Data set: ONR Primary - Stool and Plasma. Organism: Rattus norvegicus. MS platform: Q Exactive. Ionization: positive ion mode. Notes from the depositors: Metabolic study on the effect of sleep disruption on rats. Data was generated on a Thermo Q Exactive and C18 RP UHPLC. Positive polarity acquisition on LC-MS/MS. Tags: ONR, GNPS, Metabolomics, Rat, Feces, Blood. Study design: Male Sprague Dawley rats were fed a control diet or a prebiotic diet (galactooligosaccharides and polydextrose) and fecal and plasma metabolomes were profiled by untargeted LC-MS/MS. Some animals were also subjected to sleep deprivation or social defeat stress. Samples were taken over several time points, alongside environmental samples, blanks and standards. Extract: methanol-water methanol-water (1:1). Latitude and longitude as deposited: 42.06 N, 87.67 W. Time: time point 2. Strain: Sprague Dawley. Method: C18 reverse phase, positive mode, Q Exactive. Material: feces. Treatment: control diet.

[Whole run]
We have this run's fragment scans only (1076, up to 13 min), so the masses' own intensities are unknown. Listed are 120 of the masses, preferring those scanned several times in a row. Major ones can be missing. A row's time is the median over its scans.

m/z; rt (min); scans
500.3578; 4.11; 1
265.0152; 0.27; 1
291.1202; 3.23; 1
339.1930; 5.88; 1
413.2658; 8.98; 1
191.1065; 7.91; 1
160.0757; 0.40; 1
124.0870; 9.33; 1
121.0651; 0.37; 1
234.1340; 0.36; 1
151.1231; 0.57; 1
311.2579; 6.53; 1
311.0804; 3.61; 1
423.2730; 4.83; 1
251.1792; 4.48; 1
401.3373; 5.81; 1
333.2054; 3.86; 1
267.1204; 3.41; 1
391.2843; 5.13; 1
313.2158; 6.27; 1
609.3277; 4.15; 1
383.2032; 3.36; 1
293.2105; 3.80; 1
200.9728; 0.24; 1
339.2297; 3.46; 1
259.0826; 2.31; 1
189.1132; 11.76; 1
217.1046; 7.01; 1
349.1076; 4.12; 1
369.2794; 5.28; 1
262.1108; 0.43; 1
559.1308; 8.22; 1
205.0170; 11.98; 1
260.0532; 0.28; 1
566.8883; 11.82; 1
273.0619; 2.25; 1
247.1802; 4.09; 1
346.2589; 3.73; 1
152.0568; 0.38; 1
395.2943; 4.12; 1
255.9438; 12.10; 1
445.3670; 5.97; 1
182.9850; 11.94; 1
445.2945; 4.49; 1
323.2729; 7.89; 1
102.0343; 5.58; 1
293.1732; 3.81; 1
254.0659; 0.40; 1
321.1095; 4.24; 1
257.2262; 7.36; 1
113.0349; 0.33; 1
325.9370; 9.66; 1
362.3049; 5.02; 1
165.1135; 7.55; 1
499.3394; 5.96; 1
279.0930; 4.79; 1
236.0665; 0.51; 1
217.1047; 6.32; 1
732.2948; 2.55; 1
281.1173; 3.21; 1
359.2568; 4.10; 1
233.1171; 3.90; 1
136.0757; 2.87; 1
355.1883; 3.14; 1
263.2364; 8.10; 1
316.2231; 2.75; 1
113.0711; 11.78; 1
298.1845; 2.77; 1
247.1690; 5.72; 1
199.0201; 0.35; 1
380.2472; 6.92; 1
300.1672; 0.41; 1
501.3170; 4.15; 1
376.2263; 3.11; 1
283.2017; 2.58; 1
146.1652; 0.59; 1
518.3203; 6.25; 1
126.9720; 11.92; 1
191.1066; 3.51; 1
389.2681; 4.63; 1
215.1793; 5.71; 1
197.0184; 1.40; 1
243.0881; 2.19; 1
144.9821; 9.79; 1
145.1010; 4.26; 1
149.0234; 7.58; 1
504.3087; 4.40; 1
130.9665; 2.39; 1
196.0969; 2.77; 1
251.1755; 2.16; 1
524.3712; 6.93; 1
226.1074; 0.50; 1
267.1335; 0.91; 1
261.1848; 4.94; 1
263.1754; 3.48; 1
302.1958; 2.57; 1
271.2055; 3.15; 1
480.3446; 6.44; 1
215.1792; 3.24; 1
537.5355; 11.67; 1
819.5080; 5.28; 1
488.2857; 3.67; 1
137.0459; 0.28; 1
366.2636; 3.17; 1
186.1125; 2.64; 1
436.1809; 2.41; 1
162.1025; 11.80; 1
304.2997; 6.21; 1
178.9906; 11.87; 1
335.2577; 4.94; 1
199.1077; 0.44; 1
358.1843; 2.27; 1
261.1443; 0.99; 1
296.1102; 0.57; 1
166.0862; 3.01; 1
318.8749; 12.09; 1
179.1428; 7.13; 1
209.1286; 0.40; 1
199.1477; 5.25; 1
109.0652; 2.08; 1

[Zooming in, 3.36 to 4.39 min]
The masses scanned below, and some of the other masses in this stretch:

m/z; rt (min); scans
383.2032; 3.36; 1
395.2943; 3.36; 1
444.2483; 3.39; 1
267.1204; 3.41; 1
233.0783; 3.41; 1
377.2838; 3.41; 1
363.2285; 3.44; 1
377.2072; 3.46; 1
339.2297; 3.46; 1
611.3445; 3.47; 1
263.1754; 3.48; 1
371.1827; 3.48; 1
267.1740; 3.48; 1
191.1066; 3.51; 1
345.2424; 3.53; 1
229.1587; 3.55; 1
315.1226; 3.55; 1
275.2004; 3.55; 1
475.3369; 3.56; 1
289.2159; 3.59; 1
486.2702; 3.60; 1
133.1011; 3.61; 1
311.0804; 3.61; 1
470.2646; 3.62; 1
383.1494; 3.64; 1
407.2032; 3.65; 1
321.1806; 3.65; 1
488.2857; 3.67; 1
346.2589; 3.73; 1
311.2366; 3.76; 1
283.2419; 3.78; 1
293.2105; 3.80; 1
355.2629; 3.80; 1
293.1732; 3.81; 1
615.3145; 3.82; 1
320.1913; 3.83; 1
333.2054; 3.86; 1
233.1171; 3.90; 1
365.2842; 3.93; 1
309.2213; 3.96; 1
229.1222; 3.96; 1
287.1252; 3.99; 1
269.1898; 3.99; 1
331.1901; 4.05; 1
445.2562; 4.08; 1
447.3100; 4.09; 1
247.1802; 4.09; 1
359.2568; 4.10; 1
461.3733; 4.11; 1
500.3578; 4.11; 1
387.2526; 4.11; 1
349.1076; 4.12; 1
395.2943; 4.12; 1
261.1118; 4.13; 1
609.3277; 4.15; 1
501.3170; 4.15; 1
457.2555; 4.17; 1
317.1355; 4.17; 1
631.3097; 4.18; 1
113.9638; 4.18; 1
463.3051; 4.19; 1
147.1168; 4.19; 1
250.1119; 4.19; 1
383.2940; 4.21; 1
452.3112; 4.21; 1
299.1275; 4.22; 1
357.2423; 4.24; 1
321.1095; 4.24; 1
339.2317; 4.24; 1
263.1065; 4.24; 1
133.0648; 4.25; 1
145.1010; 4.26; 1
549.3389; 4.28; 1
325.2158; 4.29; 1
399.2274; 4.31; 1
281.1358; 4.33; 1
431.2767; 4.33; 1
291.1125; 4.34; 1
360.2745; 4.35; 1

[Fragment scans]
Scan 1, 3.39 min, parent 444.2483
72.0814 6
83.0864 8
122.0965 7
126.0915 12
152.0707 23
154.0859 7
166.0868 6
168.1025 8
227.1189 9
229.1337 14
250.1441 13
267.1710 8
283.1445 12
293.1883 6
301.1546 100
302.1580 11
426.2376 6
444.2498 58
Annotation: Likely formula C24H33N3O5 ([M+H]+, ion C24H34N3O5+). (p = 0.86). Likely class: Tetrapyrroles and derivatives.
Peak assignments:
72.0814 C4H10N+
83.0864 C6H11+
122.0965 C8H12N+
126.0915 C7H12NO+
152.0707 C8H10NO2+
154.0859 C8H12NO2+
166.0868 C9H12NO2+
168.1025 C9H14NO2+
227.1189 C14H15N2O+
229.1337 C14H17N2O+
250.1441 C14H20NO3+
267.1710 C14H23N2O3+
283.1445 C17H19N2O2+
301.1546 C17H21N2O3+
444.2498 C24H34N3O5+ (precursor)

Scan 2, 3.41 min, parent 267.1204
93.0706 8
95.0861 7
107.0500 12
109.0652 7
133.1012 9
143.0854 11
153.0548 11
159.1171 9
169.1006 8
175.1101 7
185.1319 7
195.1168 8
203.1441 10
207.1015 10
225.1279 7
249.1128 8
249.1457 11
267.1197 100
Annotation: Tentative composition C12H20NaO5+. (p = 0.55).
Peak assignments:
93.0706 C7H9+
95.0861 C7H11+
107.0500 C7H7O+
109.0652 C7H9O+
133.1012 C10H13+
143.0854 C11H11+
153.0548 C8H9O3+
175.1101 C10H16NaO+ (C2H4O4 lost)
207.1015 C12H15O3+
267.1197 C12H20NaO5+ (precursor)

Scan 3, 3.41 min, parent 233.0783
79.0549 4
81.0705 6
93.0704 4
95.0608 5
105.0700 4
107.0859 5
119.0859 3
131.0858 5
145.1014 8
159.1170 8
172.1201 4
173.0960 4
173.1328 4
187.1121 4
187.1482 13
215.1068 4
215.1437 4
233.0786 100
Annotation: Ion formula C11H14NaO4+; adduct and structure open. A better scan would help confirm this.

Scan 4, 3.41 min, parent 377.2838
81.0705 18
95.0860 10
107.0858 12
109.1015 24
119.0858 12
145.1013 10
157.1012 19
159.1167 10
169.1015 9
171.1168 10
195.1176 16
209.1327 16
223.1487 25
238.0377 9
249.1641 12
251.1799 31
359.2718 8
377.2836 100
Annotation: Likely formula C27H40O3 ([M+H-2H2O]+, ion C27H37O+). (p = 0.71).
Ranked candidates for C27H40O3 [M+H-2H2O]+:
Calcipotriol, C=C1C(=CC=C2CCCC3(C)C2CCC3C(C)C=CC(O)C2CC2)CC(O)CC1O: 0.37
CC(C=CC(O)C1CC1)C1CCC2C3=CC=C4CC(O)CC(O)C4(C)C3CCC21C: 0.16
something else: 0.47
Peak assignments:
81.0705 C6H9+
95.0860 C7H11+
107.0858 C8H11+
109.1015 C8H13+
119.0858 C9H11+
145.1013 C11H13+
157.1012 C12H13+
159.1167 C12H15+
169.1015 C13H13+
171.1168 C13H15+
195.1176 C15H15+
209.1327 C16H17+
223.1487 C17H19+
249.1641 C19H21+
251.1799 C19H23+
377.2836 C27H37O+ (precursor)

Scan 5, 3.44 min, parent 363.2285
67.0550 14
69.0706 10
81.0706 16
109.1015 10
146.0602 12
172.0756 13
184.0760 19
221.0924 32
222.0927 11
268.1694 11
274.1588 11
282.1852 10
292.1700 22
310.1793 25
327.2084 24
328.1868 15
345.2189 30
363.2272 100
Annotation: Reads as metal adduct ion. (p = 0.68)

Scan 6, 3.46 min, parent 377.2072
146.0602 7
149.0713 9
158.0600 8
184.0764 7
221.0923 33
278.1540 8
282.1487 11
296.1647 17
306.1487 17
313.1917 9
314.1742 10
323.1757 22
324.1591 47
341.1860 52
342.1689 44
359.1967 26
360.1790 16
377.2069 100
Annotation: Tentative composition C20H29N2O5+. (p = 0.80).
Peak assignments:
146.0602 C9H8NO+
149.0713 C8H9N2O+
158.0600 C10H8NO+
184.0764 C12H10NO+
221.0923 C11H13N2O3+
278.1540 C19H20NO+
282.1487 C18H20NO2+
296.1647 C19H22NO2+
306.1487 C20H20NO2+
313.1917 C19H25N2O2+ (CH2O2 + H2O lost)
323.1757 C20H23N2O2+ (3 H2O lost)
324.1591 C20H22NO3+ (2 H2O + NH3 lost)
341.1860 C20H25N2O3+ (2 H2O lost)
359.1967 C20H27N2O4+ (H2O lost)
377.2069 C20H29N2O5+ (precursor)

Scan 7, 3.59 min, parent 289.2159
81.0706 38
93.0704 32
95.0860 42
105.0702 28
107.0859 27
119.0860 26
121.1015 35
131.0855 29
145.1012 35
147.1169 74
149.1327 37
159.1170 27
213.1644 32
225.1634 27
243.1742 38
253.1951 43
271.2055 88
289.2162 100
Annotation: Formula C19H28O2, ion [M+H]+. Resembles Dehydroepiandrosterone (C1CC2C3CC=C4CC(O)CCC4(C)C3CCC2(C)C1=O) but not peak for peak; possibly an isomer. The isomer androstanedione (CC12CCC3C(CCC4CC(=O)CCC43C)C1CCC2=O) fits about as well.
Peak assignments:
81.0706 C6H9+
93.0704 C7H9+
95.0860 C7H11+
105.0702 C8H9+
107.0859 C8H11+
119.0860 C9H11+
121.1015 C9H13+
131.0855 C10H11+
145.1012 C11H13+
147.1169 C11H15+
149.1327 C11H17+
159.1170 C12H15+
213.1644 C16H21+ (C3H8O2 lost)
225.1634 C17H21+
253.1951 C19H25+ (2 H2O lost)
271.2055 C19H27O+ (H2O lost)
289.2162 C19H29O2+ (precursor)

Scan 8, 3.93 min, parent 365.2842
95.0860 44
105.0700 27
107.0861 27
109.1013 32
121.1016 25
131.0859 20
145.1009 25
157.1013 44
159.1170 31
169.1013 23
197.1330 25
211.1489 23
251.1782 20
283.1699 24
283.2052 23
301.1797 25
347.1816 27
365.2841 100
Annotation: Tentative composition C26H37O+. Another ion of the same compound would help confirm this. (p = 0.90).
Peak assignments:
95.0860 C7H11+
105.0700 C8H9+
107.0861 C8H11+
109.1013 C8H13+
121.1016 C9H13+
131.0859 C10H11+
145.1009 C11H13+
157.1013 C12H13+
159.1170 C12H15+
169.1013 C13H13+
197.1330 C15H17+
211.1489 C16H19+
283.2052 C20H27O+ (C6H10 lost)
365.2841 C26H37O+ (precursor)

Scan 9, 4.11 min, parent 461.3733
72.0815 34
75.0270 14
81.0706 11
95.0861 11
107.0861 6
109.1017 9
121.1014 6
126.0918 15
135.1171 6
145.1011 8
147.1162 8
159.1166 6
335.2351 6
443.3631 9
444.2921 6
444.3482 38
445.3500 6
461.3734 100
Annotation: Likely formula C28H48N2O3 ([M+H]+, ion C28H49N2O3+). (p = 0.84).
Ranked candidates for C28H48N2O3 [M+H]+:
CC(=CCC(=O)NCCCCN)C1CCC2C3C(O)CC4CC(O)CCC4(C)C3CCC12C (in silico): 0.13
something else: 0.87
Peak assignments:
72.0815 C4H10N+
81.0706 C6H9+
95.0861 C7H11+
107.0861 C8H11+
109.1017 C8H13+
121.1014 C9H13+
126.0918 C7H12NO+
135.1171 C10H15+
145.1011 C11H13+
147.1162 C11H15+
159.1166 C12H15+
443.3631 C28H47N2O2+ (H2O lost)
444.3482 C28H46NO3+ (NH3 lost)
461.3734 C28H49N2O3+ (precursor)

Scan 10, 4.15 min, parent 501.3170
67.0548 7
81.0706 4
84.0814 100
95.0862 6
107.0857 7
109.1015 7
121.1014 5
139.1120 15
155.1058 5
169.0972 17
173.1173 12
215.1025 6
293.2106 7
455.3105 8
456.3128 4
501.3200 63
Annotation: Small ions: 173.1173 C9H17O3+, 169.0972 C8H13N2O2+, 139.1120 C9H15O+, 109.1015 C8H13+, 107.0857 C8H11+, 95.0862 C7H11+, 84.0814 C5H10N+, 67.0548 C5H7+. Commonly read as 84.0814 (lysine or pipecolate immonium), though other structures fit. No confident formula. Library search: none.

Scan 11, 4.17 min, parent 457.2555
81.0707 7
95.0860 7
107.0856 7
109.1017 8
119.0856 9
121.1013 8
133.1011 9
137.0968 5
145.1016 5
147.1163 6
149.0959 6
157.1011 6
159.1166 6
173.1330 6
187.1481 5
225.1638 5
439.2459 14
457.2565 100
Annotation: Tentative composition C25H38NaO6+. (p = 0.55).
Peak assignments:
81.0707 C6H9+
95.0860 C7H11+
107.0856 C8H11+
109.1017 C8H13+
119.0856 C9H11+
121.1013 C9H13+
133.1011 C10H13+
137.0968 C9H13O+
145.1016 C11H13+
147.1163 C11H15+
149.0959 C10H13O+
157.1011 C12H13+
159.1166 C12H15+
173.1330 C13H17+
187.1481 C14H19+
225.1638 C17H21+
439.2459 C25H36NaO5+ (H2O lost)
457.2565 C25H38NaO6+ (precursor)

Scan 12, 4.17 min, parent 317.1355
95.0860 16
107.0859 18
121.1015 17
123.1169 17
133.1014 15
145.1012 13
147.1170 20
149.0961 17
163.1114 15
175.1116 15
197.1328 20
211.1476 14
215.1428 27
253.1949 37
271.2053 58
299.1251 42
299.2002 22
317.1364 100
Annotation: Likely formula C16H22O5 ([M+Na]+, ion C16H22NaO5+). (p = 0.78).
Peak assignments:
95.0860 C7H11+
107.0859 C8H11+
121.1015 C9H13+
123.1169 C9H15+
133.1014 C10H13+
145.1012 C11H13+
147.1170 C11H15+
149.0961 C10H13O+
163.1114 C11H15O+
175.1116 C12H15O+
197.1328 C15H17+
215.1428 C15H19O+
299.1251 C16H20NaO4+ (H2O lost)
317.1364 C16H22NaO5+ (precursor)

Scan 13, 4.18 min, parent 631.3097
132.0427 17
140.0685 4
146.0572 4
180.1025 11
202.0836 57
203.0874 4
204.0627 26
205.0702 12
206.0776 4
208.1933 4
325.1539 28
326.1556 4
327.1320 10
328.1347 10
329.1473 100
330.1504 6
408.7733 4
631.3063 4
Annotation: Tentative composition C33H44N4NaO7+. (p = 0.51).
Ranked candidates for C33H44N4O7 [M+Na]+:
CCC1=C(C)C(Cc2[nH]c(Cc3[nH]c(CC4NC(=O)C(C)=C4CCO)c(C)c3CCC(=O)O)c(CCC(=O)O)c2C)NC1=O: 0.25
something else: 0.75
Peak assignments:
132.0427 C6H7NNaO+
140.0685 C5H11NNaO2+
180.1025 C10H14NO2+
206.0776 C6H12N3O5+
325.1539 C17H22N2NaO3+
327.1320 C16H20N2NaO4+
328.1347 C22H18NO2+
631.3063 C33H44N4NaO7+ (precursor)

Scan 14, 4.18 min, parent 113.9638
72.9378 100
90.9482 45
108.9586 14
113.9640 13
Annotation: Reads as iron adduct ion (FeC2H4NO+). (p = 0.97)

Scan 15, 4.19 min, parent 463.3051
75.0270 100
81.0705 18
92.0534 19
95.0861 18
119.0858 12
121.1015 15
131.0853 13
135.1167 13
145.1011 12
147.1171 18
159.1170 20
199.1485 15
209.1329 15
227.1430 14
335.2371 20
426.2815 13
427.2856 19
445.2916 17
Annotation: Tentative composition C27H43O6+. Another ion of the same compound would help confirm this. (p = 0.84).
Peak assignments:
81.0705 C6H9+
95.0861 C7H11+
119.0858 C9H11+
121.1015 C9H13+
131.0853 C10H11+
135.1167 C10H15+
145.1011 C11H13+
147.1171 C11H15+
159.1170 C12H15+
199.1485 C15H19+
209.1329 C16H17+
227.1430 C16H19O+
335.2371 C24H31O+
427.2856 C27H39O4+ (2 H2O lost)

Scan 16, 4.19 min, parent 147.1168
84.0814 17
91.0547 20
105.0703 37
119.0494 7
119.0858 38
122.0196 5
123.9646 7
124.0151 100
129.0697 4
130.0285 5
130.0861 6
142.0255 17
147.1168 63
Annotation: Neutral losses: C2H4 to 119.0858, C3H6 to 105.0703, C4H8 to 91.0547. Small ions: 119.0858 C9H11+, 105.0703 C8H9+, 91.0547 C7H7+. Commonly read as 91.0547 (benzyl or tropylium), though other structures fit. No confident formula. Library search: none.

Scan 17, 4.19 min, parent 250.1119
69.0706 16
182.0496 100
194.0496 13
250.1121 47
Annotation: [M+H]+ of C11H15N5S; best candidate, uncertain: N-(3-methylbut-2-enyl)-2-methylsulfanyl-7H-purin-6-amine, CSc1nc(NCC=C(C)C)c2[nH]cnc2n1. (p = 0.62).
Ranked candidates for C11H15N5S [M+H]+:
N-(3-methylbut-2-enyl)-2-methylsulfanyl-7H-purin-6-amine, CSc1nc(NCC=C(C)C)c2[nH]cnc2n1: 0.62
something else: 0.38
Peak assignments:
69.0706 C5H9+
182.0496 C6H8N5S+ (C5H8 lost)
194.0496 C7H8N5S+ (C4H8 lost)
250.1121 C11H16N5S+ (precursor)

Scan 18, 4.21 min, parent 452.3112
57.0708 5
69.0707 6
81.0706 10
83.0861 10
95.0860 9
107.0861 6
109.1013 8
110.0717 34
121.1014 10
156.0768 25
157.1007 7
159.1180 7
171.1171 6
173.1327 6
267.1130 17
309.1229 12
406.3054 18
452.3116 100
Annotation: Tentative composition C24H42N3O5+. A better scan would help confirm this. (p = 0.70).
Ranked candidates for C24H41N3O5 [M+H]+:
O=C(O)CCCCCCCCCCCCCCCCC(=O)NC(Cc1cnc[nH]1)C(=O)O (in silico): 0.11
something else: 0.89
Peak assignments:
57.0708 C4H9+
69.0707 C5H9+
81.0706 C6H9+
83.0861 C6H11+
95.0860 C7H11+
107.0861 C8H11+
109.1013 C8H13+
110.0717 C5H8N3+
121.1014 C9H13+
156.0768 C6H10N3O2+
157.1007 C12H13+
159.1180 C12H15+
171.1171 C13H15+
173.1327 C13H17+
452.3116 C24H42N3O5+ (precursor)

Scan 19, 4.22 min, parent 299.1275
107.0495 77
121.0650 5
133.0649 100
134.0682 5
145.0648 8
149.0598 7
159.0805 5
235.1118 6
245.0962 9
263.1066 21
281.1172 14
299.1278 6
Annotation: Enterolactone, C18H18O4, [M+H]+, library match (level 2). SMILES O=C1OCC(Cc2cccc(O)c2)C1Cc1cccc(O)c1.
Peak assignments:
107.0495 C7H7O+ (piece *Cc1cccc(O)c1)
121.0650 C8H9O+
133.0649 C9H9O+
145.0648 C10H9O+
149.0598 C9H9O2+
159.0805 C11H11O+
235.1118 C17H15O+ (CH2O2 + H2O lost)
245.0962 C18H13O+ (3 H2O lost)
263.1066 C18H15O2+ (2 H2O lost)
281.1172 C18H17O3+ (H2O lost)
299.1278 C18H19O4+ (precursor)

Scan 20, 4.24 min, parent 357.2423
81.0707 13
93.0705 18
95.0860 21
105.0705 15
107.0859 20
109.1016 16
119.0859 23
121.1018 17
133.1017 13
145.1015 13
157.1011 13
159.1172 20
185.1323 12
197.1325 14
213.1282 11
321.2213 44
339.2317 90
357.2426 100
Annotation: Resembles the [M+H]+ spectrum of 9-acetyl-17-hydroxy-10,14-dimethyl-20-oxahexacyclo[11.9.0.0<2,10>.0<4,9>.0<14, 19>.0<19,21>]docosane (CC(=O)C12CCCCC1CC1C3CC4OC45CC(O)CCC5(C)C3CCC12C, m/z 387.2894); the precursor differs by -C2H6. (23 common, 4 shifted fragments) So [M+H]+ of C23H32O3. Treat the relationship as a lead only.
Peak assignments:
81.0707 C6H9+
93.0705 C7H9+
95.0860 C7H11+
105.0705 C8H9+
107.0859 C8H11+
109.1016 C8H13+
119.0859 C9H11+
121.1018 C9H13+
133.1017 C10H13+
145.1015 C11H13+
157.1011 C12H13+
159.1172 C12H15+
185.1323 C14H17+
197.1325 C15H17+
321.2213 C23H29O+ (2 H2O lost)
339.2317 C23H31O2+ (H2O lost)
357.2426 C23H33O3+ (precursor)

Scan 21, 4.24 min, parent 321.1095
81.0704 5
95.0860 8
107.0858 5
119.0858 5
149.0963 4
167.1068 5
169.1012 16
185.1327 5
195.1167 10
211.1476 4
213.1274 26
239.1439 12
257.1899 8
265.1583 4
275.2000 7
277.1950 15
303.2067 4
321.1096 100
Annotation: Elutes with scan 19, and the two masses fit one molecule, C18H18O4, as [M+H]+ there and [M+Na]+ here. So this ion is probably C18H18NaO4+.
Ranked candidates for C18H18O4 [M+Na]+:
metochalcone, COc1ccc(C=CC(=O)c2ccc(OC)cc2OC)cc1: 0.35
5,7-dimethoxy-8-methyl-2-phenyl-2,3-dihydrochromen-4-one, COc1cc(OC)c2c(c1C)OC(c1ccccc1)CC2=O: 0.05
something else: 0.60
Peak assignments:
81.0704 C6H9+
95.0860 C7H11+
107.0858 C8H11+
119.0858 C9H11+
149.0963 C10H13O+
167.1068 C10H15O2+
169.1012 C13H13+
185.1327 C14H17+
195.1167 C15H15+
213.1274 C15H17O+
321.1096 C18H18NaO4+ (precursor)

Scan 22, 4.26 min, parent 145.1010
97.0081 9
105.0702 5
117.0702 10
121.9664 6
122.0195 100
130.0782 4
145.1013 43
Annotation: Ion formula C11H13+; adduct and structure open. Some main peaks are unassigned, so the spectrum may be mixed.

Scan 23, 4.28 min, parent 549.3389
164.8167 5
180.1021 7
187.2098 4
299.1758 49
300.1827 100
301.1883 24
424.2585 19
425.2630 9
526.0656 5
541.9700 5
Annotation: No confident formula. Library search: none.

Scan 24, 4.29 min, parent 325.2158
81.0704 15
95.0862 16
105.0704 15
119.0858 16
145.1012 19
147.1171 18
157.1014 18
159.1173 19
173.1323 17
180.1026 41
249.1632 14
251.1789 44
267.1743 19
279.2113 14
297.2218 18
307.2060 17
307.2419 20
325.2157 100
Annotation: Ion formula C22H29O2+; adduct and structure open. (p = 1.00).
Peak assignments:
81.0704 C6H9+
95.0862 C7H11+
105.0704 C8H9+
119.0858 C9H11+
145.1012 C11H13+
147.1171 C11H15+
157.1014 C12H13+
159.1173 C12H15+
173.1323 C13H17+
267.1743 C19H23O+ (C3H6O lost)
279.2113 C21H27+ (CH2O2 lost)
297.2218 C21H29O+ (CO lost)
307.2060 C22H27O+ (H2O lost)
325.2157 C22H29O2+ (precursor)

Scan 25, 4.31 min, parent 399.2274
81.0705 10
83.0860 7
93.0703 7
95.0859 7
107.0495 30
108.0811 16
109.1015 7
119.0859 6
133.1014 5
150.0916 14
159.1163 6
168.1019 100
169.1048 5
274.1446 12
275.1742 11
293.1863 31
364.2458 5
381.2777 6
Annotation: Likely formula C23H30N2O4 ([M+H]+, ion C23H31N2O4+). (p = 0.81).
Peak assignments:
81.0705 C6H9+
83.0860 C6H11+
93.0703 C7H9+
95.0859 C7H11+
107.0495 C7H7O+
108.0811 C7H10N+
109.1015 C8H13+
119.0859 C9H11+
133.1014 C10H13+
150.0916 C9H12NO+
159.1163 C12H15+
168.1019 C9H14NO2+
274.1446 C16H20NO3+
293.1863 C16H25N2O3+

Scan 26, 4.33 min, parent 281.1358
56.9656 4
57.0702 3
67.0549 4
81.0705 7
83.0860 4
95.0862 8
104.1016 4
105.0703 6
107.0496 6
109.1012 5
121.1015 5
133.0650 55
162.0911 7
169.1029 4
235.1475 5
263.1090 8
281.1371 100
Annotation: Tentative composition C13H22NaO5+. Another ion of the same compound would help confirm this. (p = 0.83).
Peak assignments:
57.0702 C4H9+
67.0549 C5H7+
81.0705 C6H9+
83.0860 C6H11+
95.0862 C7H11+
105.0703 C8H9+
107.0496 C7H7O+
109.1012 C8H13+
121.1015 C9H13+
133.0650 C9H9O+
281.1371 C13H22NaO5+ (precursor)

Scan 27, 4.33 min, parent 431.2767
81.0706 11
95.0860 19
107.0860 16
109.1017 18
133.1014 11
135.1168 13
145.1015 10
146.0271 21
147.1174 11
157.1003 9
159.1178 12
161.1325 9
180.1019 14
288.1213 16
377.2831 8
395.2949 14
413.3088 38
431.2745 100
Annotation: Small ions: 161.1325 C12H17+, 159.1178 C12H15+, 147.1174 C11H15+, 145.1015 C11H13+, 135.1168 C10H15+, 133.1014 C10H13+, 109.1017 C8H13+, 107.0860 C8H11+, 95.0860 C7H11+, 81.0706 C6H9+. No confident formula. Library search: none.

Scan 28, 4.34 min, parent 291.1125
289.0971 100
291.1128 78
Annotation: Level 4: C18H14N2O2 | [M+H]+.

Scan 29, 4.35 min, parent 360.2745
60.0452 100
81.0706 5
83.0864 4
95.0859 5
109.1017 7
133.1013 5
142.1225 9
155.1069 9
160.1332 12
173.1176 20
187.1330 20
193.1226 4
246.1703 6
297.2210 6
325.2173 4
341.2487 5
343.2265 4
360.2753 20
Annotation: Likely formula C19H37NO5 ([M+H]+, ion C19H38NO5+). (p = 0.82).
Peak assignments:
60.0452 C2H6NO+
81.0706 C6H9+
83.0864 C6H11+
95.0859 C7H11+
109.1017 C8H13+
133.1013 C10H13+
142.1225 C8H16NO+
155.1069 C9H15O2+
160.1332 C8H18NO2+
173.1176 C9H17O3+
187.1330 C10H19O3+
193.1226 C12H17O2+
246.1703 C12H24NO4+
360.2753 C19H38NO5+ (precursor)

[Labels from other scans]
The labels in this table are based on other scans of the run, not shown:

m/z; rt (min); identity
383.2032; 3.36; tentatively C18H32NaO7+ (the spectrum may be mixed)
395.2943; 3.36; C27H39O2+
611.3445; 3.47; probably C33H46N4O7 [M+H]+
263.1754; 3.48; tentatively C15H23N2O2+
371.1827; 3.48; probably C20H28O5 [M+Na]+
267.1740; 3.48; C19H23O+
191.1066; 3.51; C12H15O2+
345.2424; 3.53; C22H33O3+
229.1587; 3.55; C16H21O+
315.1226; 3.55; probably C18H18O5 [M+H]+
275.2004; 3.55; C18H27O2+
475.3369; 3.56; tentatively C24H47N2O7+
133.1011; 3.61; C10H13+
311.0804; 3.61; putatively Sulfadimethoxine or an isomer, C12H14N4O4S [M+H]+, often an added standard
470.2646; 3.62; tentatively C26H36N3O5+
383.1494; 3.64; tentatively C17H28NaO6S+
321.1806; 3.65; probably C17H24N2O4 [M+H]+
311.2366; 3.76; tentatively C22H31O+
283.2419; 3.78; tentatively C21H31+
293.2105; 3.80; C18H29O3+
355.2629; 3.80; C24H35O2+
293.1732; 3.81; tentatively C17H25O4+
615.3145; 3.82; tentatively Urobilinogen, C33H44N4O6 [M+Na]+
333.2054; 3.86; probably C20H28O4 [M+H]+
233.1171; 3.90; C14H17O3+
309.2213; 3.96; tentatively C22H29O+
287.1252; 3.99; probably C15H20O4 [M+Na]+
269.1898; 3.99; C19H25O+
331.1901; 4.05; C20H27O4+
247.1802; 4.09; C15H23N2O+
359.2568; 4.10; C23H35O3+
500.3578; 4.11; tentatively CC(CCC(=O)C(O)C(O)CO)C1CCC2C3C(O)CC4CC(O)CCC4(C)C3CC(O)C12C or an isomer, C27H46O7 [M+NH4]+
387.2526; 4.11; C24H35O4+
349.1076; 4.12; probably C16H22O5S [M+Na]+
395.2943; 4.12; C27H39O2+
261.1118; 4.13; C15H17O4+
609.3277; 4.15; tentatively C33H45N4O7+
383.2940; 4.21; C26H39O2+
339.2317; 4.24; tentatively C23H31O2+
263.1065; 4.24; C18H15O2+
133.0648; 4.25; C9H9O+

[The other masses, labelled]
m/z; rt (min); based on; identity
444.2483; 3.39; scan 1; probably C24H33N3O5 [M+H]+
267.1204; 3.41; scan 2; tentatively C12H20NaO5+
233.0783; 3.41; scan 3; probably C11H14NaO4+
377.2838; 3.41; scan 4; probably C27H40O3 [M+H-2H2O]+
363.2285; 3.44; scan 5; probably a metal adduct ion
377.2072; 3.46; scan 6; tentatively C20H29N2O5+
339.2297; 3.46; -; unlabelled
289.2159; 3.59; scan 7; tentatively Dehydroepiandrosterone or an isomer, C19H28O2 [M+H]+
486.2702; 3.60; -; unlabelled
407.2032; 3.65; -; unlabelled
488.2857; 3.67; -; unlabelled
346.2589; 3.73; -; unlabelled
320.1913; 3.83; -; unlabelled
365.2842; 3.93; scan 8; tentatively C26H37O+
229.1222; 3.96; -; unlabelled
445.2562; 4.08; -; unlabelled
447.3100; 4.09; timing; probably [M+H-2H2O]+ of the molecule that gives 500.3578 (C27H46O7)
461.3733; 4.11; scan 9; probably C28H48N2O3 [M+H]+
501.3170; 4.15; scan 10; unlabelled
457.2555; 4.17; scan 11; tentatively C25H38NaO6+
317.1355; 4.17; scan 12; probably C16H22O5 [M+Na]+
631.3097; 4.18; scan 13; tentatively C33H44N4NaO7+
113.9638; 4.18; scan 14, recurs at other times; probably an iron adduct ion (perhaps background, or a peak's tail)
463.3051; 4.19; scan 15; tentatively C27H43O6+
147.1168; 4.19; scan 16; unlabelled
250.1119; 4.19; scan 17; tentatively N-(3-methylbut-2-enyl)-2-methylsulfanyl-7H-purin-6-amine, C11H15N5S [M+H]+
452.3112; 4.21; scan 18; tentatively C24H42N3O5+
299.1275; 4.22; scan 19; putatively Enterolactone, C18H18O4 [M+H]+
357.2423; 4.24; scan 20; probably C23H32O3 [M+H]+
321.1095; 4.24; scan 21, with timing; probably [M+Na]+ of the molecule that gives 299.1275 (putatively Enterolactone)
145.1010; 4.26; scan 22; probably C11H13+ (the spectrum may be mixed)
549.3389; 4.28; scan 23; unlabelled
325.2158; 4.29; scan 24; C22H29O2+
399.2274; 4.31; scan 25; probably C23H30N2O4 [M+H]+
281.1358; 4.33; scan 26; tentatively C13H22NaO5+
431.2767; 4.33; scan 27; unlabelled
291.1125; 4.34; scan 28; probably C18H14N2O2 [M+H]+
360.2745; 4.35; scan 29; probably C19H37NO5 [M+H]+

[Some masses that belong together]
- At 4.11 min, 2 masses probably come from one molecule, tentatively CC(CCC(=O)C(O)C(O)CO)C1CCC2C3C(O)CC4CC(O)CCC4(C)C3CC(O)C12C or an isomer (C27H46O7): 500.3578 [M+NH4]+ and 447.3100 [M+H-2H2O]+.
- At 4.22 min, 2 masses probably come from one molecule, putatively Enterolactone (C18H18O4): 299.1275 [M+H]+ and 321.1095 [M+Na]+.